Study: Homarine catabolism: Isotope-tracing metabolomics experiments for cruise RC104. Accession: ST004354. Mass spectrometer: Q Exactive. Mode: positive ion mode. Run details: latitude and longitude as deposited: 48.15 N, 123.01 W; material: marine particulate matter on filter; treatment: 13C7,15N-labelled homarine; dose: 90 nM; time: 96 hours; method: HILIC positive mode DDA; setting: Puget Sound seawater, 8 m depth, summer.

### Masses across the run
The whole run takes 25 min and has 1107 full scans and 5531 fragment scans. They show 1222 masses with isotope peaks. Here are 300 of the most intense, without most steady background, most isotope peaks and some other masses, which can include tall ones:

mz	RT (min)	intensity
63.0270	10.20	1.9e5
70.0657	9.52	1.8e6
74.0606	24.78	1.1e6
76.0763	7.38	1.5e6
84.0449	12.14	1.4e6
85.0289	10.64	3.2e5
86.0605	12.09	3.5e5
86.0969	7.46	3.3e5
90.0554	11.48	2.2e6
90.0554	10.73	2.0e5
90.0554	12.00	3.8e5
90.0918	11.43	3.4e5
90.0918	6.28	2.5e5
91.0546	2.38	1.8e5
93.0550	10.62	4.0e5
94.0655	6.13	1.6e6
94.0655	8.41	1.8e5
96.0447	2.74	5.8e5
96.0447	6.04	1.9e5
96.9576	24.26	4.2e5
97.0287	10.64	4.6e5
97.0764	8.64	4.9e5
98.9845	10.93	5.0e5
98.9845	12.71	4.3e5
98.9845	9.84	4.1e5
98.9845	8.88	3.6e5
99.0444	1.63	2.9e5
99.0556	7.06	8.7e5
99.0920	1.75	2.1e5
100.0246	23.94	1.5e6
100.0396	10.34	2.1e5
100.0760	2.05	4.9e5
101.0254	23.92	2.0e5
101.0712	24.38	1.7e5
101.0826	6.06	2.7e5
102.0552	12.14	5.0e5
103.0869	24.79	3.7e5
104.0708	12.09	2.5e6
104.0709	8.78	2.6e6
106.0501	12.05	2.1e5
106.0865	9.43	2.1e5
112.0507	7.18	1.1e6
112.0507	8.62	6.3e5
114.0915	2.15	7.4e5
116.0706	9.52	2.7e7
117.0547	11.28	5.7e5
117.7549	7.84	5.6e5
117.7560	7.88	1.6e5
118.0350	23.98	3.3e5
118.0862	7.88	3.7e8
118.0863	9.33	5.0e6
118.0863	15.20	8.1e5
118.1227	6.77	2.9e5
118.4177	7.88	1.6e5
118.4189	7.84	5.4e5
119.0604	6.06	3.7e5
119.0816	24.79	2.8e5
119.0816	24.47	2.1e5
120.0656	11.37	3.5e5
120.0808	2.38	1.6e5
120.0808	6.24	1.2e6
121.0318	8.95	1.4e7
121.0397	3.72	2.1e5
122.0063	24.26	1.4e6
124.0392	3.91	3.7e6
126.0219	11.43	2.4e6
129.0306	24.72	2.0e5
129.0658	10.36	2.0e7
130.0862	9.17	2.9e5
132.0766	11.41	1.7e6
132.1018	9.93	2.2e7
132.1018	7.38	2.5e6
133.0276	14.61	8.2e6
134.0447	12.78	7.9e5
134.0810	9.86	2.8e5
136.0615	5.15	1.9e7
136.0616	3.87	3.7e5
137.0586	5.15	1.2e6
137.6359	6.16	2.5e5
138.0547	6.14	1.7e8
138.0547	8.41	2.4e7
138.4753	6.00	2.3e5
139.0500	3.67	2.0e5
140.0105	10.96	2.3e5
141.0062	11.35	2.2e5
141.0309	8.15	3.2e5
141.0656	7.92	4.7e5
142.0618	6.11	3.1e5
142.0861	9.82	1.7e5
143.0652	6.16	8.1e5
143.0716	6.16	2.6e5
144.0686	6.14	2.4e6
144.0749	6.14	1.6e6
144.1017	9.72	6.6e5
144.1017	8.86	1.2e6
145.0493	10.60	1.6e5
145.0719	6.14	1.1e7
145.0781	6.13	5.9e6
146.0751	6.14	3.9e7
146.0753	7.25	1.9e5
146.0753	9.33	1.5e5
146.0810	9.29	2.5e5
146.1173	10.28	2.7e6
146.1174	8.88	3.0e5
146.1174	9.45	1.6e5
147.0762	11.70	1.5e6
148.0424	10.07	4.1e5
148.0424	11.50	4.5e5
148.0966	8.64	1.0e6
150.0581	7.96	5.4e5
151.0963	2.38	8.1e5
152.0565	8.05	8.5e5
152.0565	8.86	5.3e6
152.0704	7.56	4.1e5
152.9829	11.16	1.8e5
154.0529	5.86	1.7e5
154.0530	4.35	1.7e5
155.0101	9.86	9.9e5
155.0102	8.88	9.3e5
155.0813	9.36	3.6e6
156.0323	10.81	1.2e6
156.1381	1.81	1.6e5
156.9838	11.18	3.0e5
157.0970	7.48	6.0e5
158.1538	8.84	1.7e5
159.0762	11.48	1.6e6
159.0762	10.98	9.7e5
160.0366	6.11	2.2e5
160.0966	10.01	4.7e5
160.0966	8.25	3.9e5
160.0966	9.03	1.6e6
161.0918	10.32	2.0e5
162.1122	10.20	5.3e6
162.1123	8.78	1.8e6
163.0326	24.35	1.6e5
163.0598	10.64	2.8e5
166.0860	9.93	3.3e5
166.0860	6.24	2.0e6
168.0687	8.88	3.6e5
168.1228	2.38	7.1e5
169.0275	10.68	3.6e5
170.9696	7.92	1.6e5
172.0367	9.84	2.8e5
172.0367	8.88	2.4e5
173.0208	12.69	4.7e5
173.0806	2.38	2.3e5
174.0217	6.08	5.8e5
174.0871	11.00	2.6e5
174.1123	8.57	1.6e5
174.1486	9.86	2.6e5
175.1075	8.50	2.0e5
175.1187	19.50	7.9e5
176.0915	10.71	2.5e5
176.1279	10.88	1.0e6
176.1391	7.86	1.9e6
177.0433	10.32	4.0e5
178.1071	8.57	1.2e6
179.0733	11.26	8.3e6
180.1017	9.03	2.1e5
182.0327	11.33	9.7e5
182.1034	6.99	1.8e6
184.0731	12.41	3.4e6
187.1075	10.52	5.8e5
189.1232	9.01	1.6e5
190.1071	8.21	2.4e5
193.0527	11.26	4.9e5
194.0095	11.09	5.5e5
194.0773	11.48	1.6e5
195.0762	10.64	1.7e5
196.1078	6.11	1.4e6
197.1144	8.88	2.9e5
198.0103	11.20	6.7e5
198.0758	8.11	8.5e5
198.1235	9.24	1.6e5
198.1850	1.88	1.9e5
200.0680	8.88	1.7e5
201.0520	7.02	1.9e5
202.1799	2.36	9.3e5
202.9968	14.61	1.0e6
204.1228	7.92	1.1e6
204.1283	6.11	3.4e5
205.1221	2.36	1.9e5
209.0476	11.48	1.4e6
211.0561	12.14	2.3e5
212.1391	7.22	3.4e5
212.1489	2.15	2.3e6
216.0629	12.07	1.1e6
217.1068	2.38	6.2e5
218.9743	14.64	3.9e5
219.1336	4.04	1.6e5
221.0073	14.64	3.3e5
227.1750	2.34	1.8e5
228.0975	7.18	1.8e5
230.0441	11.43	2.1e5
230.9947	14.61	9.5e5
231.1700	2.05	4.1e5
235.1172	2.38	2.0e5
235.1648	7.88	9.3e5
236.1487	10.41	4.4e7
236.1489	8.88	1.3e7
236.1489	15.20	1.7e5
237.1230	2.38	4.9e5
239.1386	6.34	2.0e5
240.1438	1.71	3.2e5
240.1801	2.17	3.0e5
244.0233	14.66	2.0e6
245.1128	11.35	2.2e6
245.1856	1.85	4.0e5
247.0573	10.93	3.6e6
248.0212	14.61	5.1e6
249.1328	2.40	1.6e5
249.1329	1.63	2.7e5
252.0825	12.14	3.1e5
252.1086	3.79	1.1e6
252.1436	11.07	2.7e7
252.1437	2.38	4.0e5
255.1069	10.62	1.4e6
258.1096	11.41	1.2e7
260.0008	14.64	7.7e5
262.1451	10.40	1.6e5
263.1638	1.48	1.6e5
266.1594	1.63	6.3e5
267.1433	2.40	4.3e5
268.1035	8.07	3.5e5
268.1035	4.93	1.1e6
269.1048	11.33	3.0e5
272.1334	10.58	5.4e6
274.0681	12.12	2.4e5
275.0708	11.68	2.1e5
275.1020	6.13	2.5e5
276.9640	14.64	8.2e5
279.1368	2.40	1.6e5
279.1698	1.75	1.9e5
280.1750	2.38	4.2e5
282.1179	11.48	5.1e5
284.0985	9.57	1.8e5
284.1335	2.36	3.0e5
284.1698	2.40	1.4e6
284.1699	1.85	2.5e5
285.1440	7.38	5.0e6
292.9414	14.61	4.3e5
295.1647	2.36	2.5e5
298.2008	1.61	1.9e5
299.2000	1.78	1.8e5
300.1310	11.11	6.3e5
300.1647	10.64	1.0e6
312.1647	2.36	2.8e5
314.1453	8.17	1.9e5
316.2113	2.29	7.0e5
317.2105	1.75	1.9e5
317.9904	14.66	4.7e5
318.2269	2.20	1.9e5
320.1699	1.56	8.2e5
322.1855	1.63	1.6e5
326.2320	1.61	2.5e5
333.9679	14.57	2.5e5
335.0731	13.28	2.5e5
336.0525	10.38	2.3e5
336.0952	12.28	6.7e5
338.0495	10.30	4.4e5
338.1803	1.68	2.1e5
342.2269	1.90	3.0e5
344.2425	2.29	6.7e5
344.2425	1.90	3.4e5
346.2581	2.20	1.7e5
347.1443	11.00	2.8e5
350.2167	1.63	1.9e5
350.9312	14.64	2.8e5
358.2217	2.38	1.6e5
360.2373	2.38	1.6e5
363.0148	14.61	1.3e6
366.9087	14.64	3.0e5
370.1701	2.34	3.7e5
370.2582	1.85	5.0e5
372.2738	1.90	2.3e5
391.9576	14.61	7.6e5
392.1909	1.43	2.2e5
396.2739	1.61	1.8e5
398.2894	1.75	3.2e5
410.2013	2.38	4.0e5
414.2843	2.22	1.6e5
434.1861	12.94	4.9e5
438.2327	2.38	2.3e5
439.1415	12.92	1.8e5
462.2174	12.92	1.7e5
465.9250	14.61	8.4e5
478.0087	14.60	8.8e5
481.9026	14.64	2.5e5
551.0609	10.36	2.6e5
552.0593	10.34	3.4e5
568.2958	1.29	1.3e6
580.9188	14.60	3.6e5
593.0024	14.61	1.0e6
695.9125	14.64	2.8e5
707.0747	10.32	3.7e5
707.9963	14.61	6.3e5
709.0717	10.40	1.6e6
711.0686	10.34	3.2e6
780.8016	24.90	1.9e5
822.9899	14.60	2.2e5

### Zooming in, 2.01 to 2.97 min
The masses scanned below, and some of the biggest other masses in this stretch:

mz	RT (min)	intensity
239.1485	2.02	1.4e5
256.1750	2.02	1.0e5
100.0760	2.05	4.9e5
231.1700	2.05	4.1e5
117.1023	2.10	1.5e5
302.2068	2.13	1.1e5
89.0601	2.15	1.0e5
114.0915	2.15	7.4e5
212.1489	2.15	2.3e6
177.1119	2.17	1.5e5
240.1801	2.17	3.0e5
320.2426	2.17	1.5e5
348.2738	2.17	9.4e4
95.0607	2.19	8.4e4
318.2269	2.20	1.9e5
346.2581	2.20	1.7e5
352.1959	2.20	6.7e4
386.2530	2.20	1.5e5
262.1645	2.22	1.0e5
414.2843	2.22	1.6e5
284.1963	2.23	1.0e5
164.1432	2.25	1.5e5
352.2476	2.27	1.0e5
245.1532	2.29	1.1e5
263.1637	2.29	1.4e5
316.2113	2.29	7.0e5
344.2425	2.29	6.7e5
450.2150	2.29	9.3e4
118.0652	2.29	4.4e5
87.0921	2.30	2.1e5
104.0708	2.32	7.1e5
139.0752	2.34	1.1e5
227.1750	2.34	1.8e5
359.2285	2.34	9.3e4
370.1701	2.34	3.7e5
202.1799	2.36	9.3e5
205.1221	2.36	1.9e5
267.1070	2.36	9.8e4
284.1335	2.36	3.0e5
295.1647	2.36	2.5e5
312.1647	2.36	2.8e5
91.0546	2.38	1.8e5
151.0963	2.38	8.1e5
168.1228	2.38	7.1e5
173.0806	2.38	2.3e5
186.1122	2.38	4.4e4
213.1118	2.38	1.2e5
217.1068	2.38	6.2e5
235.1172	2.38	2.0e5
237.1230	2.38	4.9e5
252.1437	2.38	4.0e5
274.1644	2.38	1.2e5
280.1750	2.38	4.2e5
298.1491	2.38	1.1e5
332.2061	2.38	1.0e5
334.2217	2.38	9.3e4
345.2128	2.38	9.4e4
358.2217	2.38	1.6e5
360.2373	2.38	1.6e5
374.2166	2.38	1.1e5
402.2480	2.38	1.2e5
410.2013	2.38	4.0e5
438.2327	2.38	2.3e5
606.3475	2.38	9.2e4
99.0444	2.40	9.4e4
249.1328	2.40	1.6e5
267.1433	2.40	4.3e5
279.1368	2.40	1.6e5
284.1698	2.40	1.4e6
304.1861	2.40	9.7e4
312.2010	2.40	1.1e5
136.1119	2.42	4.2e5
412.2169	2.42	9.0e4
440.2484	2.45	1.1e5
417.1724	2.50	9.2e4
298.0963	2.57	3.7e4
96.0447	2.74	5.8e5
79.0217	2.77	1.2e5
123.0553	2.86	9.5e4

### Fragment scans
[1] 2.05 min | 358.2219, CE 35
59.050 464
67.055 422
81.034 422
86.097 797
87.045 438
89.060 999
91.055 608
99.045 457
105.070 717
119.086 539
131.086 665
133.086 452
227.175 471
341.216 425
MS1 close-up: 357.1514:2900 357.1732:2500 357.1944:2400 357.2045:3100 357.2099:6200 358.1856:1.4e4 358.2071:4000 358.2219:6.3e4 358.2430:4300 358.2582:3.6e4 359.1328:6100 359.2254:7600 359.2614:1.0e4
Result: Ion formula probably C18H32NO6+. The spectrum may be mixed.
Peak assignments:
  133.086 C6H13O3+
  131.086 C10H11+
  119.086 C9H11+
  105.070 C8H9+
  99.045 C5H7O2+
  91.055 C7H7+
  89.060 C4H9O2+
  87.045 C4H7O2+
  86.097 C5H12N+
  81.034 C5H5O+
  67.055 C5H7+
  59.050 C3H7O+

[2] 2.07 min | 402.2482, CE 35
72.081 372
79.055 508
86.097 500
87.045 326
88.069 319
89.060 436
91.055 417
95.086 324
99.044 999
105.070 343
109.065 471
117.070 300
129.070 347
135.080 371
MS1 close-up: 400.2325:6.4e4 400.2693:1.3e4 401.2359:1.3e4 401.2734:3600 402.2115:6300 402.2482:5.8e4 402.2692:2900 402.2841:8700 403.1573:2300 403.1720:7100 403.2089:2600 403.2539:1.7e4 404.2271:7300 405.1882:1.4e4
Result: Ion formula probably C20H36NO7+.
Peak assignments:
  135.080 C9H11O+
  129.070 C10H9+
  117.070 C9H9+
  109.065 C7H9O+
  105.070 C8H9+
  99.044 C5H7O2+
  95.086 C7H11+
  91.055 C7H7+
  89.060 C4H9O2+
  87.045 C4H7O2+
  86.097 C5H12N+
  79.055 C6H7+
  72.081 C4H10N+

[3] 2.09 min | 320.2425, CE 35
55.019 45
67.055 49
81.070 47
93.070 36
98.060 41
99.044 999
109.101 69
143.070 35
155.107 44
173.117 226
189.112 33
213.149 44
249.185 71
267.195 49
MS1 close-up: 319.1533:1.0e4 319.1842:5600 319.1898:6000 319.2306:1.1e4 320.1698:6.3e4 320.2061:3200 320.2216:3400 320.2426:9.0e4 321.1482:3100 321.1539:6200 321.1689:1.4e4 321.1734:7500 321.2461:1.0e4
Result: Ion formula probably C16H34NO5+.
Peak assignments:
  267.195 C16H27O3+ loss of 2 H2O + NH3
  249.185 C16H25O2+
  173.117 C9H17O3+ loss of C7H17NO2
  155.107 C9H15O2+
  109.101 C8H13+
  99.044 C5H7O2+
  98.060 C5H8NO+
  81.070 C6H9+
  67.055 C5H7+
  55.019 C3H3O+

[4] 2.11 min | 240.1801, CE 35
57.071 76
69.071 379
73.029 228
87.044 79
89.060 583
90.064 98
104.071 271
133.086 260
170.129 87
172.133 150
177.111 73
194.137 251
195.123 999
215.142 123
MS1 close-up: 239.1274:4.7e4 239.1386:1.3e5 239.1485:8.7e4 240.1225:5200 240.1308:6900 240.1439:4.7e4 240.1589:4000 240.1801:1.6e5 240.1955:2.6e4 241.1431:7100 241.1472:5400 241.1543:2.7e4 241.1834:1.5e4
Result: The ion is C10H26NO5+. Likely class: Organooxygen compounds. A better scan would help confirm this.
Peak assignments:
  195.123 C8H19O5+ loss of C2H7N
  172.133 C9H18NO2+
  89.060 C4H9O2+
  87.044 C4H7O2+
  73.029 C3H5O2+
  69.071 C5H9+
  57.071 C4H9+

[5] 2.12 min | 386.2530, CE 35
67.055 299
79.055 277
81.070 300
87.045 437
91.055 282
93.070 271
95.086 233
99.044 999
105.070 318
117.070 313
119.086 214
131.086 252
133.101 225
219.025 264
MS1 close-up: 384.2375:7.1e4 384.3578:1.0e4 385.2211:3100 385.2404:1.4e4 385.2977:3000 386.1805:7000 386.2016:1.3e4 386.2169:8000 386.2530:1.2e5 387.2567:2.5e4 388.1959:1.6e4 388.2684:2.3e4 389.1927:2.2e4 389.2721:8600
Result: The ion is C20H36NO6+.
Peak assignments:
  133.101 C10H13+
  131.086 C10H11+
  119.086 C9H11+
  117.070 C9H9+
  105.070 C8H9+
  99.044 C5H7O2+
  95.086 C7H11+
  93.070 C7H9+
  91.055 C7H7+
  87.045 C4H7O2+
  81.070 C6H9+
  79.055 C6H7+
  67.055 C5H7+

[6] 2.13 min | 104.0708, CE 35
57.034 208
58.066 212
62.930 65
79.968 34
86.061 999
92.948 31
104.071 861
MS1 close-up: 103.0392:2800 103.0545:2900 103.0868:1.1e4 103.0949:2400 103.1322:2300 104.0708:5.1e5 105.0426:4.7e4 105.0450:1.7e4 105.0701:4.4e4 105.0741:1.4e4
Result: [M+H]+ of C4H9NO2, probably 3-aminoisobutanoic acid, CC(CN)C(=O)O.
Peak assignments:
  104.071 precursor
  86.061 C4H8NO+ loss of H2O
  58.066 C3H8N+ loss of CH2O2
  57.034 C3H5O+ loss of CH5NO
Structure candidates for C4H9NO2 [M+H]+, most likely first:
  80% 3-aminoisobutanoic acid, CC(CN)C(=O)O
  20% other

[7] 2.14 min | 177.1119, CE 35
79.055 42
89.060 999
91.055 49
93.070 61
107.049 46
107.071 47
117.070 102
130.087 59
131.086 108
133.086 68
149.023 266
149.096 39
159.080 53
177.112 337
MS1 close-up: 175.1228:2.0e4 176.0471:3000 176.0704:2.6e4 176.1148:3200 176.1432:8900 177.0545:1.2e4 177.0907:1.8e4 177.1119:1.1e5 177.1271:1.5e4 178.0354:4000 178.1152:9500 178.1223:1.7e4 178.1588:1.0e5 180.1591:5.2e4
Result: The ion is C8H17O4+.
Peak assignments:
  177.112 precursor
  133.086 C6H13O3+ loss of C2H4O
  107.071 C4H11O3+ loss of C4H6O
  107.049 C7H7O+
  93.070 C7H9+
  91.055 C7H7+
  89.060 C4H9O2+ loss of C4H8O2
  79.055 C6H7+

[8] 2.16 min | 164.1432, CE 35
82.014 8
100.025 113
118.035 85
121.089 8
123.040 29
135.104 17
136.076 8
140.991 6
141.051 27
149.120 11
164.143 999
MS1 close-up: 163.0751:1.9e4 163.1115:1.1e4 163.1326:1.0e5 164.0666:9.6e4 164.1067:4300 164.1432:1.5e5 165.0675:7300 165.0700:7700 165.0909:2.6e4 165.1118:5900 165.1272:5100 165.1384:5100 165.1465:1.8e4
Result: Ion formula probably C11H18N+.

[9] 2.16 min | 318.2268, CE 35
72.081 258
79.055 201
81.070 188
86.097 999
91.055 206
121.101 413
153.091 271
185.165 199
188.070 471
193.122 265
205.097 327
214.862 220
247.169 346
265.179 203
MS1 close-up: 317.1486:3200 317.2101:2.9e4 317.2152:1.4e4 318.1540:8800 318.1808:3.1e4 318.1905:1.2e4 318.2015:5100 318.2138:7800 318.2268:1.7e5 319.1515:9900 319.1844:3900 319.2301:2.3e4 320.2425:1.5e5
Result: Ion formula probably C16H32NO5+. The call may need more than this one scan.
Peak assignments:
  265.179 C16H25O3+ loss of 2 H2O + NH3
  247.169 C16H23O2+
  153.091 C9H13O2+
  121.101 C9H13+
  91.055 C7H7+
  86.097 C5H12N+
  81.070 C6H9+
  79.055 C6H7+
  72.081 C4H10N+

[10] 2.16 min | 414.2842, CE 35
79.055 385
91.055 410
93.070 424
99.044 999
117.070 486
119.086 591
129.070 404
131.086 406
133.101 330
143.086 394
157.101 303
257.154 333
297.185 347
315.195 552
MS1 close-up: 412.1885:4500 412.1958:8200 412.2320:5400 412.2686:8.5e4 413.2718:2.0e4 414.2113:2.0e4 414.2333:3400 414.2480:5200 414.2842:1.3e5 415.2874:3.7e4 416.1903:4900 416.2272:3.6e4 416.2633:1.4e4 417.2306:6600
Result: Ion formula probably C22H40NO6+. A better scan would help confirm this.
Peak assignments:
  315.195 C20H27O3+
  297.185 C20H25O2+
  157.101 C12H13+
  143.086 C11H11+
  133.101 C10H13+
  131.086 C10H11+
  129.070 C10H9+
  119.086 C9H11+
  117.070 C9H9+
  99.044 C5H7O2+
  93.070 C7H9+
  91.055 C7H7+
  79.055 C6H7+

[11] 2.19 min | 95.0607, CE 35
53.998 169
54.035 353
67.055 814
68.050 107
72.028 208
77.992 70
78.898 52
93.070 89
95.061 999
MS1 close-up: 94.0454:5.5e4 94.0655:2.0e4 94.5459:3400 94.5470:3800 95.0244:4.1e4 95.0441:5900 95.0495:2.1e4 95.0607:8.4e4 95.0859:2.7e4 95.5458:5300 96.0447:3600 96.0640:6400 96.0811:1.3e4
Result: Fragments with one fitting formula: 68.050 C4H6N+. No confident formula. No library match. The spectrum may be mixed.

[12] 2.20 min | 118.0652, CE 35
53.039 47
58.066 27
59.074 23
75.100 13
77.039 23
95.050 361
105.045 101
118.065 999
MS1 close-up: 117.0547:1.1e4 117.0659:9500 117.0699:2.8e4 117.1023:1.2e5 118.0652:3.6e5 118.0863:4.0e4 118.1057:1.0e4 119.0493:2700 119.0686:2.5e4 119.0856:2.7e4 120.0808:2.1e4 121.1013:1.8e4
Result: Ion formula probably C8H8N+.

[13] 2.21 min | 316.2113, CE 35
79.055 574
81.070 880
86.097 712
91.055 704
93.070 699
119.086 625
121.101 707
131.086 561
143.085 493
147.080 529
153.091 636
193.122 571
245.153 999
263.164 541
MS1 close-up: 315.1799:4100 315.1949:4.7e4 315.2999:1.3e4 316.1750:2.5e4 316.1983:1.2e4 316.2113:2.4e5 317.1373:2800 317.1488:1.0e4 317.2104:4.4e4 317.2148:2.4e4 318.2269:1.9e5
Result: The ion is C16H30NO5+.
Peak assignments:
  245.153 C16H21O2+
  153.091 C9H13O2+ loss of C7H17NO3
  147.080 C10H11O+
  143.085 C11H11+
  131.086 C10H11+
  121.101 C9H13+ loss of C7H17NO5
  119.086 C9H11+
  93.070 C7H9+
  91.055 C7H7+
  81.070 C6H9+
  79.055 C6H7+

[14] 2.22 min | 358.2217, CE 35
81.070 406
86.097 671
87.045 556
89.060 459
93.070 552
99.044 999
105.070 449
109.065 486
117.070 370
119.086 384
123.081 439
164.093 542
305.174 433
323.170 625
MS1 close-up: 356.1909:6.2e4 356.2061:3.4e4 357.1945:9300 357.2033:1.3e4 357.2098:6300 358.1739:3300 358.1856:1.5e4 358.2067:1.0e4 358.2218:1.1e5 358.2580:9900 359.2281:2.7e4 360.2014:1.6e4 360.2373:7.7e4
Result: Fragments with one fitting formula: 164.093 C7H10N5+, 123.081 C8H11O+, 119.086 C9H11+, 117.070 C9H9+, 109.065 C7H9O+, 105.070 C8H9+, 99.044 C5H7O2+, 93.070 C7H9+, 89.060 C4H9O2+, 87.045 C4H7O2+, 86.097 C5H12N+, 81.070 C6H9+. Commonly read as 89.060 (polyethylene glycol unit), 86.097 (leucine or isoleucine immonium), though other structures fit. No confident formula. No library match.

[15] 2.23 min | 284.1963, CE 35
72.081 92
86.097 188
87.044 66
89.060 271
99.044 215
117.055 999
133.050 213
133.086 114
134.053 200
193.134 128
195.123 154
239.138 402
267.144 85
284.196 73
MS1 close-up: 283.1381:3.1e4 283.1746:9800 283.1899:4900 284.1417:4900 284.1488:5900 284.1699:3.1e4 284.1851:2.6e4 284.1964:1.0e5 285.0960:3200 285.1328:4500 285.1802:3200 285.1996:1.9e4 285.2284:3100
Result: Ion formula probably C14H26N3O3+. A better scan would help confirm this.
Peak assignments:
  284.196 precursor
  193.134 C11H17N2O+ loss of C3H9NO2
  117.055 C5H9O3+ loss of C9H17N3
  99.044 C5H7O2+ loss of C9H19N3O
  87.044 C4H7O2+ loss of C10H19N3O
  86.097 C5H12N+ loss of C9H14N2O3
  72.081 C4H10N+

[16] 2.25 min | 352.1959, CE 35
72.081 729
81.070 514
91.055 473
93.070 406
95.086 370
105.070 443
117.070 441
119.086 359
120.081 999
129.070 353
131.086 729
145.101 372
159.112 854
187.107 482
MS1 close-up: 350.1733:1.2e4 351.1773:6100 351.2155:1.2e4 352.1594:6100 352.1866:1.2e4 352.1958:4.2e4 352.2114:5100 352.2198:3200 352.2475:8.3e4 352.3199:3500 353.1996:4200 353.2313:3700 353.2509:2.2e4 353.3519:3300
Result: Ion formula probably C15H30NO8+. The call may need more than this one scan. The spectrum may be mixed.
Peak assignments:
  145.101 C11H13+
  131.086 C10H11+
  129.070 C10H9+
  120.081 C8H10N+
  119.086 C9H11+
  117.070 C9H9+
  105.070 C8H9+
  95.086 C7H11+
  93.070 C7H9+
  91.055 C7H7+
  81.070 C6H9+
  72.081 C4H10N+

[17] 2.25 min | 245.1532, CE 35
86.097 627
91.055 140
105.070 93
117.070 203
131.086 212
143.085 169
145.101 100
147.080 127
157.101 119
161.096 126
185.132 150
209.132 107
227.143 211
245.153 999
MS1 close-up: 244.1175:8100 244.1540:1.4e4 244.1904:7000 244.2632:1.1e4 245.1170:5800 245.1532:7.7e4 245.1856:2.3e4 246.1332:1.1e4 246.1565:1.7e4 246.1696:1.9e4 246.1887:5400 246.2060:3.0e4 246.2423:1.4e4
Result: Appears at about the same time as scan 13, whose fragments include this mass, so it may be a piece broken off in the ion source. Going by this scan only: Mass differences fit H2O to 227.143, 2 H2O to 209.132, C2H4O2 to 185.132. Fragments with one fitting formula: 157.101 C12H13+, 147.080 C10H11O+, 145.101 C11H13+, 143.085 C11H11+, 131.086 C10H11+, 117.070 C9H9+, 105.070 C8H9+, 91.055 C7H7+, 86.097 C5H12N+. Commonly read as 91.055 (benzyl or tropylium), 86.097 (leucine or isoleucine immonium), though other structures fit. No confident formula. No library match.

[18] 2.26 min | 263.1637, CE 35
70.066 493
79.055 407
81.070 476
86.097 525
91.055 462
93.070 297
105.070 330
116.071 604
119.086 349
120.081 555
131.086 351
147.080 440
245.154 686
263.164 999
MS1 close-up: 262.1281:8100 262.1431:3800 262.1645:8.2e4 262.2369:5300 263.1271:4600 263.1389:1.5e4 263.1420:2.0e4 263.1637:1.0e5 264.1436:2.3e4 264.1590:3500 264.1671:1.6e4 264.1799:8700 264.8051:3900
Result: Mass differences fit H2O to 245.154. Fragments with one fitting formula: 147.080 C10H11O+, 131.086 C10H11+, 119.086 C9H11+, 105.070 C8H9+, 93.070 C7H9+, 91.055 C7H7+, 86.097 C5H12N+, 81.070 C6H9+, 79.055 C6H7+. Commonly read as 91.055 (benzyl or tropylium), 86.097 (leucine or isoleucine immonium), though other structures fit. No confident formula. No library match.

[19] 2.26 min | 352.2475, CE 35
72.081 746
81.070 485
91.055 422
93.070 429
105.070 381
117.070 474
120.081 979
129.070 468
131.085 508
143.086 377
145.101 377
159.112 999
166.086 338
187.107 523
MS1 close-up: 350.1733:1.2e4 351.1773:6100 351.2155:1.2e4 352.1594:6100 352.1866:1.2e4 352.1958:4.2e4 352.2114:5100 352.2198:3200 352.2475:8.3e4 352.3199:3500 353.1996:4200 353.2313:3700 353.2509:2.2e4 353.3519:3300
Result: Ion formula probably C20H34NO4+.
Peak assignments:
  166.086 C9H12NO2+ loss of C11H22O2
  145.101 C11H13+
  143.086 C11H11+
  131.085 C10H11+
  129.070 C10H9+
  117.070 C9H9+
  105.070 C8H9+
  93.070 C7H9+
  91.055 C7H7+
  81.070 C6H9+

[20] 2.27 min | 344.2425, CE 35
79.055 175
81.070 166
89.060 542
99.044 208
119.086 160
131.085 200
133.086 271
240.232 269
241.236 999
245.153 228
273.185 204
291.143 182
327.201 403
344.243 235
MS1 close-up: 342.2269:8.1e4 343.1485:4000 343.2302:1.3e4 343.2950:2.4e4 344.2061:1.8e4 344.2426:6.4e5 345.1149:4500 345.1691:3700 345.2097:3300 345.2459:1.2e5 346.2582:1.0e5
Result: Likely formula C18H33NO5 ([M+H]+, ion C18H34NO5+). A better scan would help confirm this.
Peak assignments:
  344.243 precursor
  273.185 C18H25O2+
  240.232 C15H30NO+ loss of C3H4O4
  131.085 C10H11+
  119.086 C9H11+
  99.044 C5H7O2+
  81.070 C6H9+
  79.055 C6H7+

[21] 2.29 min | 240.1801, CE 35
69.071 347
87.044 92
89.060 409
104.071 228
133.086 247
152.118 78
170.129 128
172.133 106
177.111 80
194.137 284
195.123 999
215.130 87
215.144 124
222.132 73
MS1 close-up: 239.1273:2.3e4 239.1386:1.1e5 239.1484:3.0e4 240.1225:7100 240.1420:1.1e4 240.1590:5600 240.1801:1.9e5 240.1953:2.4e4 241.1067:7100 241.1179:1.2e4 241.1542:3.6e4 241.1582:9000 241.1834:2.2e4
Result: The ion is C10H26NO5+. Likely class: Organooxygen compounds. A better scan would help confirm this.
Peak assignments:
  195.123 C8H19O5+ loss of C2H7N
  172.133 C9H18NO2+
  89.060 C4H9O2+
  87.044 C4H7O2+
  69.071 C5H9+

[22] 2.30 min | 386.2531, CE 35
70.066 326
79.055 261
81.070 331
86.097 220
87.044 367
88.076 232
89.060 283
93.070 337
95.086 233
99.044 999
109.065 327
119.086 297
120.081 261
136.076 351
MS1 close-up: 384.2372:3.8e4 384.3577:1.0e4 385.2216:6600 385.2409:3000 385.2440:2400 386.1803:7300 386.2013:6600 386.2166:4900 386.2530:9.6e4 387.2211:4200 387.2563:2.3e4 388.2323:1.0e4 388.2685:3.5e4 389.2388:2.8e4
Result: Ion formula probably C20H36NO6+.
Peak assignments:
  136.076 C8H10NO+
  120.081 C8H10N+
  119.086 C9H11+
  109.065 C7H9O+
  99.044 C5H7O2+
  95.086 C7H11+
  93.070 C7H9+
  89.060 C4H9O2+
  88.076 C4H10NO+
  87.044 C4H7O2+
  86.097 C5H12N+
  81.070 C6H9+
  79.055 C6H7+
  70.066 C4H8N+

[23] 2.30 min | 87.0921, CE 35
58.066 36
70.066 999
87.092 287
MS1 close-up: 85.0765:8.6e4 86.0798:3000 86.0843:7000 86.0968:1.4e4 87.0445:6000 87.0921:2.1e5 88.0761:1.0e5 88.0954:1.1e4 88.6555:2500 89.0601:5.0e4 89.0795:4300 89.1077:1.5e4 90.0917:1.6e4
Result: Likely formula C4H10N2 ([M+H]+, ion C4H11N2+).
Peak assignments:
  87.092 precursor
  70.066 C4H8N+ loss of NH3
Structure candidates for C4H10N2 [M+H]+, most likely first:
  11% 2-methylprop-1-ene-1,1-diamine, CC(C)=C(N)N
  4% 1-imino-2-methylpropan-2-amine, CC(C)(N)C=N
  4% but-3-ene-1,1-diamine, C=CCC(N)N
  4% 2-(methylideneamino)propan-2-amine, C=NC(C)(C)N
  3% pyrrolidin-3-amine, NC1CCNC1
  74% other

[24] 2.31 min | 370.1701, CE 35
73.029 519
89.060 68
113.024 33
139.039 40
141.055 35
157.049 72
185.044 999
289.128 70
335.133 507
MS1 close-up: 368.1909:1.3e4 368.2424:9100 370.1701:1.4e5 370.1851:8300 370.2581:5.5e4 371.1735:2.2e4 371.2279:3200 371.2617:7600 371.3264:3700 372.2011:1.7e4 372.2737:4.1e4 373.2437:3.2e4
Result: Likely formula C14H24O10 ([M+NH4]+, ion C14H28NO10+).
Peak assignments:
  185.044 C8H9O5+
  157.049 C7H9O4+
  139.039 C7H7O3+
  89.060 C4H9O2+
  73.029 C3H5O2+

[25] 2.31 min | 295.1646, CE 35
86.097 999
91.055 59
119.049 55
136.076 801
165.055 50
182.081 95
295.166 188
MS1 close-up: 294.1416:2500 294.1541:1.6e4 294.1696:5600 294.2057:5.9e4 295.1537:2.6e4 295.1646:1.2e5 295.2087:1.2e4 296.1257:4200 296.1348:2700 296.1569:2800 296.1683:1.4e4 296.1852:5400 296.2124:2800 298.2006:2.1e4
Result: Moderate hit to Ile-Tyr, CCC(C)C(N)C(=O)NC(Cc1ccc(O)cc1)C(=O)O; C15H22N2O4 as [M+H]+. The formula is firmer than the structure. Compound class: Organic acids and derivatives > Carboxylic acids and derivatives.
Peak assignments:
  295.166 precursor
  182.081 C9H12NO3+ loss of C6H11NO
  165.055 C9H9O3+ loss of C6H14N2O
  136.076 C8H10NO+ loss of C7H13NO3
  119.049 C8H7O+ loss of C7H16N2O3
  91.055 C7H7+
  86.097 C5H12N+

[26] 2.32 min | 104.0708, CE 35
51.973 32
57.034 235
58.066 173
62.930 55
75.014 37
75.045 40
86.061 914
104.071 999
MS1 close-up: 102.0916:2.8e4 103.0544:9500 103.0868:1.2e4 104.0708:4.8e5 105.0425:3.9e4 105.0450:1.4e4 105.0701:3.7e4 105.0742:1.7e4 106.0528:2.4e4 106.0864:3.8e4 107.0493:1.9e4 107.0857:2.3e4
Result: [M+H]+ of C4H9NO2, probably 3-aminoisobutanoic acid, CC(CN)C(=O)O.
Peak assignments:
  104.071 precursor
  86.061 C4H8NO+ loss of H2O
  75.045 C3H7O2+ loss of CH3N
  58.066 C3H8N+ loss of CH2O2
  57.034 C3H5O+ loss of CH5NO
Structure candidates for C4H9NO2 [M+H]+, most likely first:
  80% 3-aminoisobutanoic acid, CC(CN)C(=O)O
  20% other

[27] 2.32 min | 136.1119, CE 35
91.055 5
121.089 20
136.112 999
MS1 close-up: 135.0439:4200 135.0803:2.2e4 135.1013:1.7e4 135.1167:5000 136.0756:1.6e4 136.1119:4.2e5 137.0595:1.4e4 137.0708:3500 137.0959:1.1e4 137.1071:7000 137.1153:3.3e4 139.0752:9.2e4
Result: The ion is C9H14N+. A better scan would help confirm this.
Peak assignments:
  136.112 precursor
  121.089 C8H11N+•
  91.055 C7H7+ loss of C2H7N

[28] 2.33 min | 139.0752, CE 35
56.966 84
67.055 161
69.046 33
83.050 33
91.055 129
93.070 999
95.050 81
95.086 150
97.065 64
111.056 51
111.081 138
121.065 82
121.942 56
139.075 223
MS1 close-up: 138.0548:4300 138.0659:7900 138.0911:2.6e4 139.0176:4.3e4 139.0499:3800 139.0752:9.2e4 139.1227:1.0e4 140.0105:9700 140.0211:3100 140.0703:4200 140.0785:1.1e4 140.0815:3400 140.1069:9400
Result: The ion is C8H11O2+.
Peak assignments:
  139.075 precursor
  121.065 C8H9O+ loss of H2O
  111.081 C7H11O+ loss of CO
  97.065 C6H9O+ loss of C2H2O
  95.086 C7H11+ loss of CO2
  95.050 C6H7O+ loss of C2H4O
  93.070 C7H9+ loss of CH2O2
  91.055 C7H7+ loss of CH4O2
  67.055 C5H7+ loss of C3H4O2

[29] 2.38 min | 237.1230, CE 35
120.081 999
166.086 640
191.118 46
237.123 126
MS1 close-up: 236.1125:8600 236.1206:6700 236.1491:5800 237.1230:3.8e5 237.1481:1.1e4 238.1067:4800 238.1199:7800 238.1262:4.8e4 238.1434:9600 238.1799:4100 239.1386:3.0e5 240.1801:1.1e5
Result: Likely formula C12H16N2O3 ([M+H]+, ion C12H17N2O3+). Likely class: Carboxylic acids and derivatives.
Peak assignments:
  237.123 precursor
  191.118 C11H15N2O+ loss of CH2O2
  166.086 C9H12NO2+ loss of C3H5NO
  120.081 C8H10N+ loss of C4H7NO3
Structure candidates for C12H16N2O3 [M+H]+, most likely first:
  31% Ala-phe, CC(N)C(=O)NC(Cc1ccccc1)C(=O)O
  69% other

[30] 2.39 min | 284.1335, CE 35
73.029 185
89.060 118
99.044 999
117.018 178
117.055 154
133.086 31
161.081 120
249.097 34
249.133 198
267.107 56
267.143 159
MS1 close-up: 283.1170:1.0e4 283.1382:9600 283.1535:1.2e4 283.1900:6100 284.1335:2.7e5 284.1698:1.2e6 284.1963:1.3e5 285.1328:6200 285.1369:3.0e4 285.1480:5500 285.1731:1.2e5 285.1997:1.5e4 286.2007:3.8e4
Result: Likely formula C10H18O8 ([M+NH4]+, ion C10H22NO8+). Likely class: Carboxylic acids and derivatives.
Peak assignments:
  267.107 C10H19O8+ loss of NH3
  161.081 C7H13O4+ loss of C3H9NO4
  117.055 C5H9O3+ loss of C5H13NO5
  117.018 C4H5O4+
  99.044 C5H7O2+
  89.060 C4H9O2+ loss of C6H13NO6
  73.029 C3H5O2+

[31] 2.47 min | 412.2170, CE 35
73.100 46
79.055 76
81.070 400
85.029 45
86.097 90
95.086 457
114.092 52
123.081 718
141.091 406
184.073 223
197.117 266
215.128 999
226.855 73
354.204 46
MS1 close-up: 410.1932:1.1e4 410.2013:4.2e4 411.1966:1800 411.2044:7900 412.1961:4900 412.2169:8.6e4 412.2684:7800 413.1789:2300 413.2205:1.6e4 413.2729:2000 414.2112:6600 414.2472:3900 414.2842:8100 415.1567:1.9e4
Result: The ion is C17H34NO10+.
Peak assignments:
  215.128 C11H19O4+ loss of C6H15NO6
  197.117 C11H17O3+
  141.091 C8H13O2+
  123.081 C8H11O+
  95.086 C7H11+
  85.029 C4H5O2+
  81.070 C6H9+
  79.055 C6H7+

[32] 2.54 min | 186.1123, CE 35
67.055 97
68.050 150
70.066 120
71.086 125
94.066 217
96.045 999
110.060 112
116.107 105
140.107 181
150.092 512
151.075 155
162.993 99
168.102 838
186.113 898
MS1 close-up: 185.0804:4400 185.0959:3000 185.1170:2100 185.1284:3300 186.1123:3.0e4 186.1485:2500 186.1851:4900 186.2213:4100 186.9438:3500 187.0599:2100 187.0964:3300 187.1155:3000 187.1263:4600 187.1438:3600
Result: The ion is C9H16NO3+.
Peak assignments:
  186.113 precursor
  168.102 C9H14NO2+ loss of H2O
  151.075 C9H11O2+ loss of H2O + NH3
  150.092 C9H12NO+ loss of 2 H2O
  140.107 C8H14NO+ loss of CH2O2
  116.107 C6H14NO+ loss of C3H2O2
  110.060 C6H8NO+ loss of C3H8O2
  96.045 C5H6NO+ loss of C4H10O2
  94.066 C6H8N+ loss of C3H8O3
  71.086 C5H11+ loss of C4H5NO3
  70.066 C4H8N+ loss of C5H8O3
  68.050 C4H6N+ loss of C5H10O3
  67.055 C5H7+ loss of C4H9NO3

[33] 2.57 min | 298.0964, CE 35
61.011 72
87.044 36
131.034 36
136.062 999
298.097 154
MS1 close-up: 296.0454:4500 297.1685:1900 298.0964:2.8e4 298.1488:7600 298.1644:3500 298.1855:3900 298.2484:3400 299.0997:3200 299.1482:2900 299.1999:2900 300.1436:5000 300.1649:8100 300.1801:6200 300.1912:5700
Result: Neutral formula C11H15N5O3S ([M+H]+); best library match 5'-methylthioadenosine, SMILES CSCC1OC(n2cnc3c(N)ncnc32)C(O)C1O. Class: 5-deoxyribonucleosides.
Peak assignments:
  298.097 precursor
  136.062 C5H6N5+ protonated adenine
  61.011 C2H5S+

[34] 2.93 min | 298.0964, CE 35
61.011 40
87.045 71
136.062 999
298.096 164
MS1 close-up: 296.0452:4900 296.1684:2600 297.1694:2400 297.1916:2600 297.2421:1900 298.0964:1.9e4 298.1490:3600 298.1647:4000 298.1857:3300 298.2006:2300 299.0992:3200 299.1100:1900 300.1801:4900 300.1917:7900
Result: [M+H]+, C11H15N5O3S, CSCC1OC(n2cnc3c(N)ncnc32)C(O)C1O, 5'-methylthioadenosine [level 2]. (5-deoxyribonucleosides).
Peak assignments:
  298.096 precursor
  136.062 C5H6N5+ protonated adenine
  61.011 C2H5S+

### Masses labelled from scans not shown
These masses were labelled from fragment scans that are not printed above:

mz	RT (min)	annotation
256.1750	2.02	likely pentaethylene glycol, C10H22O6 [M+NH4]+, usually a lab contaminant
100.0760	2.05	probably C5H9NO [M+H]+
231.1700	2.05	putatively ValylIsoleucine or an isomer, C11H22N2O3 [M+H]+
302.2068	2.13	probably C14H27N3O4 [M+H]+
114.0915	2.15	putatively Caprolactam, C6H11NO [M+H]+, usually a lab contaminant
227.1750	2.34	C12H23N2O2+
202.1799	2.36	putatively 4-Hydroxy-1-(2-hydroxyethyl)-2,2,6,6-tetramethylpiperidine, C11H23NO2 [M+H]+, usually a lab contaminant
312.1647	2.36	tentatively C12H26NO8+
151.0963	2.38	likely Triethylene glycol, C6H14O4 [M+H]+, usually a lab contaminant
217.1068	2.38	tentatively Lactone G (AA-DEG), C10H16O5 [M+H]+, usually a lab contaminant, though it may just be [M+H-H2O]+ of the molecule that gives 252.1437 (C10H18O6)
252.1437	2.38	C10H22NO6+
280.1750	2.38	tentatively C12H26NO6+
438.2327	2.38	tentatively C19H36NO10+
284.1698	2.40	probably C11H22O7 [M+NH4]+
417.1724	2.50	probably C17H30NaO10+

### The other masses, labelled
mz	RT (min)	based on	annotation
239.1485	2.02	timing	probably [M+H]+ of the molecule that gives 256.1750 (likely pentaethylene glycol), usually a lab contaminant
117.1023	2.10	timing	probably [M+NH4]+ of the molecule that gives 100.0760 (C5H9NO)
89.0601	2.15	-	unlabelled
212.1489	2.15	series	likely a PEG-type polymer or detergent, one of a series with steps of C2H4O
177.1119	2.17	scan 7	C8H17O4+
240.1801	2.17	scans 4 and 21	probably C10H26NO5+
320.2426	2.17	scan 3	tentatively C16H34NO5+
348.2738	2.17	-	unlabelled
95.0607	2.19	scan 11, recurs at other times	unlabelled (perhaps background, or a peak's tail)
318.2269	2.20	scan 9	tentatively C16H32NO5+
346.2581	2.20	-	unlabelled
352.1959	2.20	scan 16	tentatively C15H30NO8+ (the spectrum may be mixed)
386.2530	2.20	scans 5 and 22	C20H36NO6+
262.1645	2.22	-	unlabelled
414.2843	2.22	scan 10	tentatively C22H40NO6+
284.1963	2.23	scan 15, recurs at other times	tentatively C14H26N3O3+ (perhaps background, or a peak's tail)
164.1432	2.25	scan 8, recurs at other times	tentatively C11H18N+ (perhaps background, or a peak's tail)
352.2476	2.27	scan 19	tentatively C20H34NO4+
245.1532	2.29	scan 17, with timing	probably an in-source fragment of the molecule that gives 316.2113 (C16H30NO5+)
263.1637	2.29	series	likely a PEG-type polymer or detergent, one of a series with steps of C2H4O
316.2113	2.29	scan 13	C16H30NO5+
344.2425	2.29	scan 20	probably C18H33NO5 [M+H]+
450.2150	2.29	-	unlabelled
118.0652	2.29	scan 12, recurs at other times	tentatively C8H8N+ (perhaps background, or a peak's tail)
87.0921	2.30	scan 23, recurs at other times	probably C4H10N2 [M+H]+ (perhaps background, or a peak's tail)
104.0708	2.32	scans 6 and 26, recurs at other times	likely 3-aminoisobutanoic acid, C4H9NO2 [M+H]+ (perhaps background, or a peak's tail)
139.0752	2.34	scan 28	C8H11O2+
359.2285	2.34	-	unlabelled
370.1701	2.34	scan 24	probably C14H24O10 [M+NH4]+
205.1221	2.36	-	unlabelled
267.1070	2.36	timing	probably [M+H]+ of the molecule that gives 284.1335 (C10H18O8)
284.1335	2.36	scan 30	probably C10H18O8 [M+NH4]+
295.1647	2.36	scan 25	tentatively Ile-Tyr or an isomer, C15H22N2O4 [M+H]+
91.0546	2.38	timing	probably an in-source fragment of the molecule that gives 402.2480 (tentatively C20H36NO7+)
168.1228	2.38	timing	probably [M+NH4]+ of the molecule that gives 151.0963 (likely Triethylene glycol), usually a lab contaminant
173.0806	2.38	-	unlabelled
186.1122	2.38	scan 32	C9H16NO3+
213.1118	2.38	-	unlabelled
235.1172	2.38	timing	probably [M+H]+ of the molecule that gives 252.1437 (C10H18O6)
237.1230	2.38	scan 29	probably C12H16N2O3 [M+H]+
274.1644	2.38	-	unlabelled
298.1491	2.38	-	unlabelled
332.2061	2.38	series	likely a PEG-type polymer or detergent, one of a series with steps of C2H4O
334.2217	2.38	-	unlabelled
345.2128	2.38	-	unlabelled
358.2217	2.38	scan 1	tentatively C18H32NO6+ (the spectrum may be mixed)
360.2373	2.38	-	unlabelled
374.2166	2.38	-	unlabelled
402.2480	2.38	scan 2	tentatively C20H36NO7+
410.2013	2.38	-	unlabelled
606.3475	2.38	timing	probably [2M+NH4]+ of the molecule that gives 295.1647 (tentatively Ile-Tyr or an isomer)
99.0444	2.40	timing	probably an in-source fragment of the molecule that gives 402.2480 (tentatively C20H36NO7+)
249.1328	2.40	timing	probably [M+H-H2O]+ of the molecule that gives 284.1698 (C11H22O7)
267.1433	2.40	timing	probably [M+H]+ of the molecule that gives 284.1698 (C11H22O7)
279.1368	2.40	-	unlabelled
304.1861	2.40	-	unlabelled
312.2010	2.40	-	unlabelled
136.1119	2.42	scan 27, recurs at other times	probably C9H14N+ (perhaps background, or a peak's tail)
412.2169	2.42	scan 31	C17H34NO10+
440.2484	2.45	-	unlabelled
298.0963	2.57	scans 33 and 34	putatively 5'-methylthioadenosine, C11H15N5O3S [M+H]+
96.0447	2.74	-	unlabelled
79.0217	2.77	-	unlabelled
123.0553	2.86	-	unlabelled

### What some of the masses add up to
- At 2.02 min, 2 masses probably come from one molecule, likely pentaethylene glycol (C10H22O6), usually a lab contaminant: 256.1750 [M+NH4]+ and 239.1485 [M+H]+.
- At 2.05 min, 2 masses probably come from one molecule, C5H9NO: 100.0760 [M+H]+ and 117.1023 [M+NH4]+.
- At 2.36 min, 2 masses probably come from one molecule, tentatively Ile-Tyr or an isomer (C15H22N2O4): 295.1647 [M+H]+ and 606.3475 [2M+NH4]+.
- At 2.36 min, 2 masses probably come from one molecule, C10H18O8: 284.1335 [M+NH4]+ and 267.1070 [M+H]+.
- At 2.38 min, 2 masses probably come from one molecule, likely Triethylene glycol (C6H14O4), usually a lab contaminant: 151.0963 [M+H]+ and 168.1228 [M+NH4]+.
- At 2.38 min, 2 masses probably come from one molecule, C10H18O6: 252.1437 [M+NH4]+ and 235.1172 [M+H]+.
- At 2.40 min, 3 masses probably come from one molecule, C11H22O7: 284.1698 [M+NH4]+, 267.1433 [M+H]+ and 249.1328 [M+H-H2O]+.